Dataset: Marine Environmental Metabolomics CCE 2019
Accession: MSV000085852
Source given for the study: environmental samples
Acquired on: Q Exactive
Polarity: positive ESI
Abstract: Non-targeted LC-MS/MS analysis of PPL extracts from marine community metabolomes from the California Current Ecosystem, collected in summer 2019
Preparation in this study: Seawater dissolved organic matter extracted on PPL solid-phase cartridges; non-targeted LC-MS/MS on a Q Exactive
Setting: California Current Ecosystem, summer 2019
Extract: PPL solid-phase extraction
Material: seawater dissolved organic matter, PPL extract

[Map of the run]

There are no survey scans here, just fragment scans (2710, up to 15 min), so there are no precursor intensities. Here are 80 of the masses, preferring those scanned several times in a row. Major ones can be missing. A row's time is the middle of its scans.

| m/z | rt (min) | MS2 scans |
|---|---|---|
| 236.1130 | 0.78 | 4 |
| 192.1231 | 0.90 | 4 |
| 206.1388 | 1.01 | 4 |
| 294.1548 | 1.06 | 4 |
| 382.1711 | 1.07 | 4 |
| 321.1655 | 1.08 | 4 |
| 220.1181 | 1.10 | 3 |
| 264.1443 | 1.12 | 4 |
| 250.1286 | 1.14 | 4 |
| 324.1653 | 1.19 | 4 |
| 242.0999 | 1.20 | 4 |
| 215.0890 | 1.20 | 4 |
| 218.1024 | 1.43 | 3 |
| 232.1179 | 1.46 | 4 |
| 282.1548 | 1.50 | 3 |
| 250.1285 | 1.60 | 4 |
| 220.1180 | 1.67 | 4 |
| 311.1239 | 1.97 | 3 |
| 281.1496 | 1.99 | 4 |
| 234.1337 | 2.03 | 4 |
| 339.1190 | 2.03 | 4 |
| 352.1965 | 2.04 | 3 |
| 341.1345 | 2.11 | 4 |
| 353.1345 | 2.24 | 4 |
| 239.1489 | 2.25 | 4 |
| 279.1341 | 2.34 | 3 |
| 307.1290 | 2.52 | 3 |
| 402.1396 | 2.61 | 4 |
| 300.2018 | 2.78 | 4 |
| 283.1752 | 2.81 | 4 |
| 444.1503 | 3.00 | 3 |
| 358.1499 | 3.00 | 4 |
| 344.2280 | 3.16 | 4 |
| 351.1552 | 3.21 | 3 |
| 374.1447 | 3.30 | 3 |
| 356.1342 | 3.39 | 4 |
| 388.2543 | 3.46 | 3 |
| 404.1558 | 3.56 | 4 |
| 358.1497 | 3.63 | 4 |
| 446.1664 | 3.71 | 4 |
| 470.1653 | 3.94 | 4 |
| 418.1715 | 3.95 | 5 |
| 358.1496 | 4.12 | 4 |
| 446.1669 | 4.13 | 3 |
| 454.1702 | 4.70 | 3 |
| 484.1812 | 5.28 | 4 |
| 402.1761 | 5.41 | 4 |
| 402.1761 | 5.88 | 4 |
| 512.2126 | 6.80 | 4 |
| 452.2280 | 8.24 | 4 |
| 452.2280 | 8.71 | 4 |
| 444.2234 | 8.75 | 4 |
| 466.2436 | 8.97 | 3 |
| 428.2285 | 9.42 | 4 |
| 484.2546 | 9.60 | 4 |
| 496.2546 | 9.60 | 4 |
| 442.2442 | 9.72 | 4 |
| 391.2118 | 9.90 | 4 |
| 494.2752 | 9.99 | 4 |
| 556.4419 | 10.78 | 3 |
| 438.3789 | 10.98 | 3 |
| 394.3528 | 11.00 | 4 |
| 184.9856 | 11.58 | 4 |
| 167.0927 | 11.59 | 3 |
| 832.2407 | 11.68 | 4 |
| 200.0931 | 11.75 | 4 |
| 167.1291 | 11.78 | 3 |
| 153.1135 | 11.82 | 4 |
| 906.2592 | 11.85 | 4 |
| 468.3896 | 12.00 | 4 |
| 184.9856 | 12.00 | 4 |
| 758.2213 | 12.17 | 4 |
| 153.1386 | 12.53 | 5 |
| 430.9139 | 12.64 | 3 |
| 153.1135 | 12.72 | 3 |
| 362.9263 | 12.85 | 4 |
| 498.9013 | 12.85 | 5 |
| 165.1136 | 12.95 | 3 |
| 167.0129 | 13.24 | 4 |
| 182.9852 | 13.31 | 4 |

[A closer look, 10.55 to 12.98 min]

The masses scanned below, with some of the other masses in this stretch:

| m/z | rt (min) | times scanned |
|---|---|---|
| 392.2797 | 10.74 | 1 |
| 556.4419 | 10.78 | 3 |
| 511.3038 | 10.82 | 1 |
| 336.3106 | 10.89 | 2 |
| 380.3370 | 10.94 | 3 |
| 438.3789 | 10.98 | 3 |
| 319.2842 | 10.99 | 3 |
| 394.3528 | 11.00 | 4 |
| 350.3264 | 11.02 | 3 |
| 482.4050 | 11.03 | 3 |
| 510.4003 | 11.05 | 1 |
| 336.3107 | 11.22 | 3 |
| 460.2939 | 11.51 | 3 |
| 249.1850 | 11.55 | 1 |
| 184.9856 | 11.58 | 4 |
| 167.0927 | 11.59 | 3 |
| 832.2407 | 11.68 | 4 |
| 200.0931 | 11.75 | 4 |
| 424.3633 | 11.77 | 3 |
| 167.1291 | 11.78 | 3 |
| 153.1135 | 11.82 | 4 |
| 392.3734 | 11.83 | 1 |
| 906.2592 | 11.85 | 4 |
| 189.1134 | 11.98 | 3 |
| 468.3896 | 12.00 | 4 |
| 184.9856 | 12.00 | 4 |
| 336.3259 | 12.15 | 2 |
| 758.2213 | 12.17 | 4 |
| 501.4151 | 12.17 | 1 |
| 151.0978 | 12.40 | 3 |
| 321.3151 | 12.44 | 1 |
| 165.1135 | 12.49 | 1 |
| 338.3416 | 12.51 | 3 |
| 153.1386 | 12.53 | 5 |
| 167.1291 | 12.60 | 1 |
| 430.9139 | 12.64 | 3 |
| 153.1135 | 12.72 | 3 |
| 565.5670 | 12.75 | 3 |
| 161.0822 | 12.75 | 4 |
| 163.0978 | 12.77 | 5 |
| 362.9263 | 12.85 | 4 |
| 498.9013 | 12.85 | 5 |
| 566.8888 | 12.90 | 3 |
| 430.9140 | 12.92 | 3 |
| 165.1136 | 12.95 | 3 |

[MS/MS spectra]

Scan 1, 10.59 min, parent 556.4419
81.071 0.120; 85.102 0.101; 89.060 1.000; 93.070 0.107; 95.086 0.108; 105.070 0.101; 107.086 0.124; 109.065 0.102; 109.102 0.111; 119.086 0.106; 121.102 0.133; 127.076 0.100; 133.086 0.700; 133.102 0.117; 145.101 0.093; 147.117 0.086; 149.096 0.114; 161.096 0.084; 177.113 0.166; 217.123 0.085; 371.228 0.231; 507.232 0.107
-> C28H62NO9+; most likely C28H58O9 as [M+NH4]+. No structure assigned. This scan alone may not settle the call. Confidence 0.73.
Annotated peaks: 81.071 = C6H9+ | 85.102 = C6H13+ | 89.060 = C4H9O2+ | 93.070 = C7H9+ | 95.086 = C7H11+ | 105.070 = C8H9+ | 107.086 = C8H11+ | 109.065 = C7H9O+ | 109.102 = C8H13+ | 119.086 = C9H11+ | 121.102 = C9H13+ | 127.076 = C7H11O2+ | 133.086 = C6H13O3+ | 133.102 = C10H13+ | 145.101 = C11H13+ | 147.117 = C11H15+ | 149.096 = C10H13O+ | 161.096 = C11H13O+ | 177.113 = C8H17O4+ | 217.123 = C14H17O2+ | 371.228 = C16H35O9+

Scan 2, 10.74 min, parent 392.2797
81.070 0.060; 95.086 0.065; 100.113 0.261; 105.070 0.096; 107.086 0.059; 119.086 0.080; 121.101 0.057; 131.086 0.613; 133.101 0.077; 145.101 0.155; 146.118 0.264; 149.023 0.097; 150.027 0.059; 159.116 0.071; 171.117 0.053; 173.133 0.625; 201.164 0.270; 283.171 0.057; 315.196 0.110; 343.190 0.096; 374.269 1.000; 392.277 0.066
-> Ion formula C23H38NO4+; adduct and structure open. Confidence 1.00.
Annotated peaks: 81.070 = C6H9+ | 95.086 = C7H11+ | 100.113 = C6H14N+ | 105.070 = C8H9+ | 107.086 = C8H11+ | 119.086 = C9H11+ | 121.101 = C9H13+ | 131.086 = C10H11+ | 133.101 = C10H13+ | 145.101 = C11H13+ | 146.118 = C7H16NO2+ | 149.023 = C8H5O3+ | 171.117 = C13H15+ | 173.133 = C13H17+ | 201.164 = C15H21+ | 315.196 = C20H27O3+ | 374.269 = C23H36NO3+ (loss of H2O) | 392.277 = precursor

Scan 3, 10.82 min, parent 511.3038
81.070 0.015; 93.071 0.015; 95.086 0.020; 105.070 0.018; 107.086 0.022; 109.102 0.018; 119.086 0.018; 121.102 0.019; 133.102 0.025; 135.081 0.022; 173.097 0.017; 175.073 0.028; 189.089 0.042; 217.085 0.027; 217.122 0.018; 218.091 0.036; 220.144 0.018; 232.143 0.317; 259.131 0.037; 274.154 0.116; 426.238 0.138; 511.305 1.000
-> C29H44NaO6+; most likely C29H44O6 as [M+Na]+. No structure assigned. Another ion of the same compound would help confirm this. Confidence 0.91.
Annotated peaks: 81.070 = C6H9+ | 93.071 = C7H9+ | 95.086 = C7H11+ | 105.070 = C8H9+ | 107.086 = C8H11+ | 109.102 = C8H13+ | 119.086 = C9H11+ | 121.102 = C9H13+ | 133.102 = C10H13+ | 135.081 = C9H11O+ | 173.097 = C12H13O+ | 175.073 = C9H12NaO2+ | 189.089 = C10H14NaO2+ | 217.085 = C11H14NaO3+ | 259.131 = C14H20NaO3+ | 274.154 = C15H23NaO3+• | 426.238 = C24H35NaO5+• | 511.305 = precursor

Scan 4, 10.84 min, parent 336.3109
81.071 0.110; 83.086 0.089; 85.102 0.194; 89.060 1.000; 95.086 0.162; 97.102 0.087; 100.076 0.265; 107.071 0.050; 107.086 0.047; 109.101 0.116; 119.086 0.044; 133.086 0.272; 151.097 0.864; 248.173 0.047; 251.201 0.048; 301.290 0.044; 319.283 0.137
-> Ion formula C18H42NO4+; adduct and structure open. Confidence 0.99. Likely class: Organooxygen compounds.
Annotated peaks: 81.071 = C6H9+ | 83.086 = C6H11+ | 85.102 = C6H13+ | 95.086 = C7H11+ | 97.102 = C7H13+ | 107.071 = C4H11O3+ | 107.086 = C8H11+ | 109.101 = C8H13+ | 119.086 = C9H11+ | 151.097 = C6H15O4+

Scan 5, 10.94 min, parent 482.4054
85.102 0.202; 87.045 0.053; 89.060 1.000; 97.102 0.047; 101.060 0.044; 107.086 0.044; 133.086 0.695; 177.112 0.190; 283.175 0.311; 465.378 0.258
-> C25H56NO7+; most likely C25H52O7 as [M+NH4]+. No structure assigned. Confidence 0.95. Likely class: Organooxygen compounds.
Annotated peaks: 85.102 = C6H13+ | 87.045 = C4H7O2+ | 97.102 = C7H13+ | 101.060 = C5H9O2+ | 107.086 = C8H11+

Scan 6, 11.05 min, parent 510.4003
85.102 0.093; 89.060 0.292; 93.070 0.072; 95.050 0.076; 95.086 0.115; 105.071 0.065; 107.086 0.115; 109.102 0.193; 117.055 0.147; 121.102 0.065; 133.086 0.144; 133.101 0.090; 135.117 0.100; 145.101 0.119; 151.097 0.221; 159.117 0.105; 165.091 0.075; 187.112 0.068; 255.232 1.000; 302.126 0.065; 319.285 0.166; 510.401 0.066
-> C26H56NO8+; most likely C26H52O8 as [M+NH4]+. No structure assigned. Confidence 0.93.
Annotated peaks: 85.102 = C6H13+ | 89.060 = C4H9O2+ | 93.070 = C7H9+ | 95.050 = C6H7O+ | 95.086 = C7H11+ | 105.071 = C8H9+ | 107.086 = C8H11+ | 109.102 = C8H13+ | 117.055 = C5H9O3+ | 121.102 = C9H13+ | 133.086 = C6H13O3+ | 133.101 = C10H13+ | 135.117 = C10H15+ | 151.097 = C6H15O4+ | 159.117 = C12H15+ | 165.091 = C10H13O2+ | 187.112 = C13H15O+ | 255.232 = C16H31O2+ | 319.285 = C18H39O4+ | 510.401 = precursor

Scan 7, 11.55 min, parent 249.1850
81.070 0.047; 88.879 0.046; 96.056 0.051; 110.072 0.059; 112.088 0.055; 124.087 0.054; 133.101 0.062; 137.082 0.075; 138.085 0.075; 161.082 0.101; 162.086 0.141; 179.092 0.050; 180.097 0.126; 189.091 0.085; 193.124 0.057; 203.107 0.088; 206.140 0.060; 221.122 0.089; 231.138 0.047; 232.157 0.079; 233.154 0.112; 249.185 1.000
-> Tentative composition C16H25O2+. The call may need more than this one scan.

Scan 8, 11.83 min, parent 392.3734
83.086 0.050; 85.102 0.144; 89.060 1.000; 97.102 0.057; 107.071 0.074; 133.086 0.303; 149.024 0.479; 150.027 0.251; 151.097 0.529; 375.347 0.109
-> C22H50NO4+; most likely C22H46O4 as [M+NH4]+. No structure assigned. Confidence 0.92.
Candidates for C22H46O4 [M+NH4]+, with the chance of each: 2-[2-(2-hexadecoxyethoxy)ethoxy]ethanol, CCCCCCCCCCCCCCCCOCCOCCOCCO (0.52) | 2-[2-[2-(2-hexyldecoxy)ethoxy]ethoxy]ethanol, CCCCCCCCC(CCCCCC)COCCOCCOCCO (0.04) | CC(C)CCCCCCCCCCCCCOCCOCCOCCO (in silico) (0.03) | none of these (0.41)
Annotated peaks: 83.086 = C6H11+ | 85.102 = C6H13+ | 97.102 = C7H13+ | 107.071 = C4H11O3+ | 151.097 = C6H15O4+ | 375.347 = C22H47O4+ (loss of NH3)

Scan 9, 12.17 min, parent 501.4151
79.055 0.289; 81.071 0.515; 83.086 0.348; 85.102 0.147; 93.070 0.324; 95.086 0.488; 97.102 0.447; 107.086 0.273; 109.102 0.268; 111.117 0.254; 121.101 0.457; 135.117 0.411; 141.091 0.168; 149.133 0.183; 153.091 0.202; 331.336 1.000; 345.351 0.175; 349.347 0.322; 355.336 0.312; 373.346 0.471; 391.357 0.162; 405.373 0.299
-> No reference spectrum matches. Formula: undetermined. Small ions: 149.133 C11H17+, 141.091 C8H13O2+, 135.117 C10H15+, 121.101 C9H13+, 111.117 C8H15+, 109.102 C8H13+, 107.086 C8H11+, 97.102 C7H13+, 95.086 C7H11+, 93.070 C7H9+, 85.102 C6H13+, 83.086 C6H11+, 81.071 C6H9+, 79.055 C6H7+.

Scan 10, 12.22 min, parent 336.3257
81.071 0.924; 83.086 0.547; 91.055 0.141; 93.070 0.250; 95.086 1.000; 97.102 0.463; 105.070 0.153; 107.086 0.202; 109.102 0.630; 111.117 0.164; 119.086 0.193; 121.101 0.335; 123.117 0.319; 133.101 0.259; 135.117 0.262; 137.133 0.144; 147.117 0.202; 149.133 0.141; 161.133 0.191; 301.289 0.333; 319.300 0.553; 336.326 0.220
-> C22H42NO+; most likely C22H41NO as [M+H]+. No structure assigned. Confidence 0.95.
Annotated peaks: 81.071 = C6H9+ | 83.086 = C6H11+ | 91.055 = C7H7+ | 93.070 = C7H9+ | 95.086 = C7H11+ | 97.102 = C7H13+ | 105.070 = C8H9+ | 107.086 = C8H11+ | 109.102 = C8H13+ | 111.117 = C8H15+ | 119.086 = C9H11+ | 121.101 = C9H13+ | 123.117 = C9H15+ | 133.101 = C10H13+ | 135.117 = C10H15+ | 137.133 = C10H17+ | 147.117 = C11H15+ | 149.133 = C11H17+ | 161.133 = C12H17+ | 301.289 = C22H37+ (loss of H2O + NH3) | 319.300 = C22H39O+ (loss of NH3) | 336.326 = precursor

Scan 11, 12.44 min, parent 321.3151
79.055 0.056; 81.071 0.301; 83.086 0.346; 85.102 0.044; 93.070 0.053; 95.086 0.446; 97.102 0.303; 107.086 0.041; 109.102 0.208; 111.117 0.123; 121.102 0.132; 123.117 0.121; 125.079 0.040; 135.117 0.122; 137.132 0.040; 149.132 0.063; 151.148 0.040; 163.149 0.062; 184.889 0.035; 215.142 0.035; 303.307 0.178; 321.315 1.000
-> Ion formula C22H41O+; adduct and structure open. Confidence 1.00. Likely class: Fatty Acyls.
Annotated peaks: 79.055 = C6H7+ | 81.071 = C6H9+ | 83.086 = C6H11+ | 85.102 = C6H13+ | 93.070 = C7H9+ | 95.086 = C7H11+ | 97.102 = C7H13+ | 107.086 = C8H11+ | 109.102 = C8H13+ | 111.117 = C8H15+ | 121.102 = C9H13+ | 123.117 = C9H15+ | 135.117 = C10H15+ | 149.132 = C11H17+ | 163.149 = C12H19+ | 303.307 = C22H39+ (loss of H2O) | 321.315 = precursor

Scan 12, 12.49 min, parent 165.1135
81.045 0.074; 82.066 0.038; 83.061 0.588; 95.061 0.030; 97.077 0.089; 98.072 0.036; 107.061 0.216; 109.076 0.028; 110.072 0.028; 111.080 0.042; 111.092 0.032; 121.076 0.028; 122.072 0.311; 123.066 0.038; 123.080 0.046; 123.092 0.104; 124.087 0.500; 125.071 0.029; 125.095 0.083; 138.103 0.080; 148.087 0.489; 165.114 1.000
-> Ion formula C8H13N4+; adduct and structure open. Confidence 1.00.
Annotated peaks: 81.045 = C4H5N2+ (loss of C4H8N2) | 82.066 = C5H8N+ (loss of C3H5N3) | 83.061 = C4H7N2+ (loss of C4H6N2) | 95.061 = C5H7N2+ (loss of C3H6N2) | 97.077 = C5H9N2+ (loss of C3H4N2) | 98.072 = C4H8N3+ (loss of C4H5N) | 107.061 = C6H7N2+ (loss of C2H6N2) | 109.076 = C6H9N2+ (loss of C2H4N2) | 110.072 = C5H8N3+ (loss of C3H5N) | 111.092 = C6H11N2+ (loss of C2H2N2) | 121.076 = C7H9N2+ (loss of CH4N2) | 122.072 = C6H8N3+ (loss of C2H5N) | 123.066 = C5H7N4+ (loss of C3H6) | 123.092 = C7H11N2+ (loss of CH2N2) | 124.087 = C6H10N3+ (loss of C2H3N) | 138.103 = C7H12N3+ (loss of HCN) | 148.087 = C8H10N3+ (loss of NH3) | 165.114 = precursor

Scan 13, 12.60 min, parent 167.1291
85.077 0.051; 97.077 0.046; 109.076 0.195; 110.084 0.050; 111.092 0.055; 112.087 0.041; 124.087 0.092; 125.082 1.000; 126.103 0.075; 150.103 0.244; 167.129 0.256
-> C8H15N4+; most likely C8H14N4 as [M+H]+. No structure assigned. Confidence 0.89.
Annotated peaks: 85.077 = C4H9N2+ (loss of C4H6N2) | 97.077 = C5H9N2+ (loss of C3H6N2) | 109.076 = C6H9N2+ (loss of C2H6N2) | 111.092 = C6H11N2+ (loss of C2H4N2) | 112.087 = C5H10N3+ (loss of C3H5N) | 124.087 = C6H10N3+ (loss of C2H5N) | 125.082 = C5H9N4+ (loss of C3H6) | 126.103 = C6H12N3+ (loss of C2H3N) | 150.103 = C8H12N3+ (loss of NH3) | 167.129 = precursor

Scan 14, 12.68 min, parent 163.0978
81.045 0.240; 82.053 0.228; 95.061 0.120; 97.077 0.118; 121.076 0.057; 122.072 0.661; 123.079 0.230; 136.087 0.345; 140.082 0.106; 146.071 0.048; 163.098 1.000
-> Ion formula C8H11N4+; adduct and structure open. Confidence 1.00.
Annotated peaks: 81.045 = C4H5N2+ (loss of C4H6N2) | 95.061 = C5H7N2+ (loss of C3H4N2) | 97.077 = C5H9N2+ (loss of C3H2N2) | 121.076 = C7H9N2+ (loss of CH2N2) | 122.072 = C6H8N3+ (loss of C2H3N) | 123.079 = C6H9N3+• | 136.087 = C7H10N3+ (loss of HCN) | 146.071 = C8H8N3+ (loss of NH3) | 163.098 = precursor

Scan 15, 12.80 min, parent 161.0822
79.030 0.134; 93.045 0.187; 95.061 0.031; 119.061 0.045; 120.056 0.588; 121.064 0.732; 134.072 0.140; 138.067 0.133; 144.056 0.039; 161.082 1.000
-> Ion formula C8H9N4+; adduct and structure open. Confidence 1.00.
Annotated peaks: 79.030 = C4H3N2+ (loss of C4H6N2) | 93.045 = C5H5N2+ (loss of C3H4N2) | 95.061 = C5H7N2+ (loss of C3H2N2) | 119.061 = C7H7N2+ (loss of CH2N2) | 120.056 = C6H6N3+ (loss of C2H3N) | 121.064 = C6H7N3+• | 134.072 = C7H8N3+ (loss of HCN) | 144.056 = C8H6N3+ (loss of NH3) | 161.082 = precursor

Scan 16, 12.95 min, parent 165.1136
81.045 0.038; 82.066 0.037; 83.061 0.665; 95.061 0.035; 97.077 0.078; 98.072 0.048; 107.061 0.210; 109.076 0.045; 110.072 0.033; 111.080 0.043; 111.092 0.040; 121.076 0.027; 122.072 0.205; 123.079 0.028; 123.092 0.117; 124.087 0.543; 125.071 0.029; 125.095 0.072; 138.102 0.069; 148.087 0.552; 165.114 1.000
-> Ion formula C8H13N4+; adduct and structure open. Confidence 1.00.
Annotated peaks: 81.045 = C4H5N2+ (loss of C4H8N2) | 82.066 = C5H8N+ (loss of C3H5N3) | 83.061 = C4H7N2+ (loss of C4H6N2) | 95.061 = C5H7N2+ (loss of C3H6N2) | 97.077 = C5H9N2+ (loss of C3H4N2) | 98.072 = C4H8N3+ (loss of C4H5N) | 107.061 = C6H7N2+ (loss of C2H6N2) | 109.076 = C6H9N2+ (loss of C2H4N2) | 110.072 = C5H8N3+ (loss of C3H5N) | 111.092 = C6H11N2+ (loss of C2H2N2) | 121.076 = C7H9N2+ (loss of CH4N2) | 122.072 = C6H8N3+ (loss of C2H5N) | 123.092 = C7H11N2+ (loss of CH2N2) | 124.087 = C6H10N3+ (loss of C2H3N) | 138.102 = C7H12N3+ (loss of HCN) | 148.087 = C8H10N3+ (loss of NH3) | 165.114 = precursor

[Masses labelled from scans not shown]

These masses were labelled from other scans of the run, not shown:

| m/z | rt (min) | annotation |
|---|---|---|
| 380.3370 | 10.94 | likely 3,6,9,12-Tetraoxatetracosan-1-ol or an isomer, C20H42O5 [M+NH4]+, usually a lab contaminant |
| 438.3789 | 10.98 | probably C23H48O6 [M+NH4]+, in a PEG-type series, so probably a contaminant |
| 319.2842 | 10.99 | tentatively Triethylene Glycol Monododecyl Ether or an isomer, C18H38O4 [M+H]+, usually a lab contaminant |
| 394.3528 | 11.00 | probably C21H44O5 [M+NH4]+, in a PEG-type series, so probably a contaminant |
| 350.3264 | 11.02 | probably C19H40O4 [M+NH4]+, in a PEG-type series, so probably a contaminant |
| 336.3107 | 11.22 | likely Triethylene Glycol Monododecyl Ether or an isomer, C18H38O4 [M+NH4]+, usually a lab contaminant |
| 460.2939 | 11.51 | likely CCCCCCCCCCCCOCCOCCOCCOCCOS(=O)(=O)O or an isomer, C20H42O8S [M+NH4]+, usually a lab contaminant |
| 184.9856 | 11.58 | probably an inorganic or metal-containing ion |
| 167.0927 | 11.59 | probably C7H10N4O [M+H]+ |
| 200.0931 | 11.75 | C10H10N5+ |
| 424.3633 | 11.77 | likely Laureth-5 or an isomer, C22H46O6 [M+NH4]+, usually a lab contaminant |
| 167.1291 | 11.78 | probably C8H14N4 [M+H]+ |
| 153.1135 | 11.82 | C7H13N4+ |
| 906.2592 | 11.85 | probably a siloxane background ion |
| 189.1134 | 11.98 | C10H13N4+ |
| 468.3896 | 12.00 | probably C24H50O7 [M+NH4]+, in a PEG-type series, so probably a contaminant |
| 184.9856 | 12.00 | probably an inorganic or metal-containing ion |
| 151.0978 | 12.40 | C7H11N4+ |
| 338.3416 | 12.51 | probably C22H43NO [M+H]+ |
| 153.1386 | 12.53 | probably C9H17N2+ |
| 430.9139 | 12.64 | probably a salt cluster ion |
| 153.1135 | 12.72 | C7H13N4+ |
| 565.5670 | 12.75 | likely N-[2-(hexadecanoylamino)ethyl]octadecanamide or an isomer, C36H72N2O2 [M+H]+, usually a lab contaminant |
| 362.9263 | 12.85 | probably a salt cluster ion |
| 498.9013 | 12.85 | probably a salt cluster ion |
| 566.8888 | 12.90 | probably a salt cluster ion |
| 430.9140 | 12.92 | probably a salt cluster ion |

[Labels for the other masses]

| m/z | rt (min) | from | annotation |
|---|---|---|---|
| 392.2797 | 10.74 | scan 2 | C23H38NO4+ |
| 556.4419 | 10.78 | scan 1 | probably C28H58O9 [M+NH4]+, in a PEG-type series, so probably a contaminant |
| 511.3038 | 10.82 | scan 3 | probably C29H44O6 [M+Na]+ |
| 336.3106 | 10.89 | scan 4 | C18H42NO4+, in a PEG-type series, so probably a contaminant |
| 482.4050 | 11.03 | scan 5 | probably C25H52O7 [M+NH4]+, in a PEG-type series, so probably a contaminant |
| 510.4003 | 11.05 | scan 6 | probably C26H52O8 [M+NH4]+ |
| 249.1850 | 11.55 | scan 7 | tentatively C16H25O2+ |
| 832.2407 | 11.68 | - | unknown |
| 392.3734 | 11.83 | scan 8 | probably C22H46O4 [M+NH4]+ |
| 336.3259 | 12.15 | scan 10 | probably C22H41NO [M+H]+ |
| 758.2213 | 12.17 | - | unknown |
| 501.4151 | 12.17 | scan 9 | unknown |
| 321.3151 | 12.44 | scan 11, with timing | probably [M+H-NH3]+ of the molecule that gives 338.3416 (C22H43NO) |
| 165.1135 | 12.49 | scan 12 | C8H13N4+ |
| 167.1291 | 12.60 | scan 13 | probably C8H14N4 [M+H]+ |
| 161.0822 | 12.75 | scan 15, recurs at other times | C8H9N4+ (perhaps background, or a peak's tail) |
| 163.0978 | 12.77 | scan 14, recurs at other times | C8H11N4+ (perhaps background, or a peak's tail) |
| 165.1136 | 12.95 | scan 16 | C8H13N4+ |

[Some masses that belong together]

- At 12.51 min, 2 masses probably come from one molecule, C22H43NO: 338.3416 [M+H]+ and 321.3151 [M+H-NH3]+.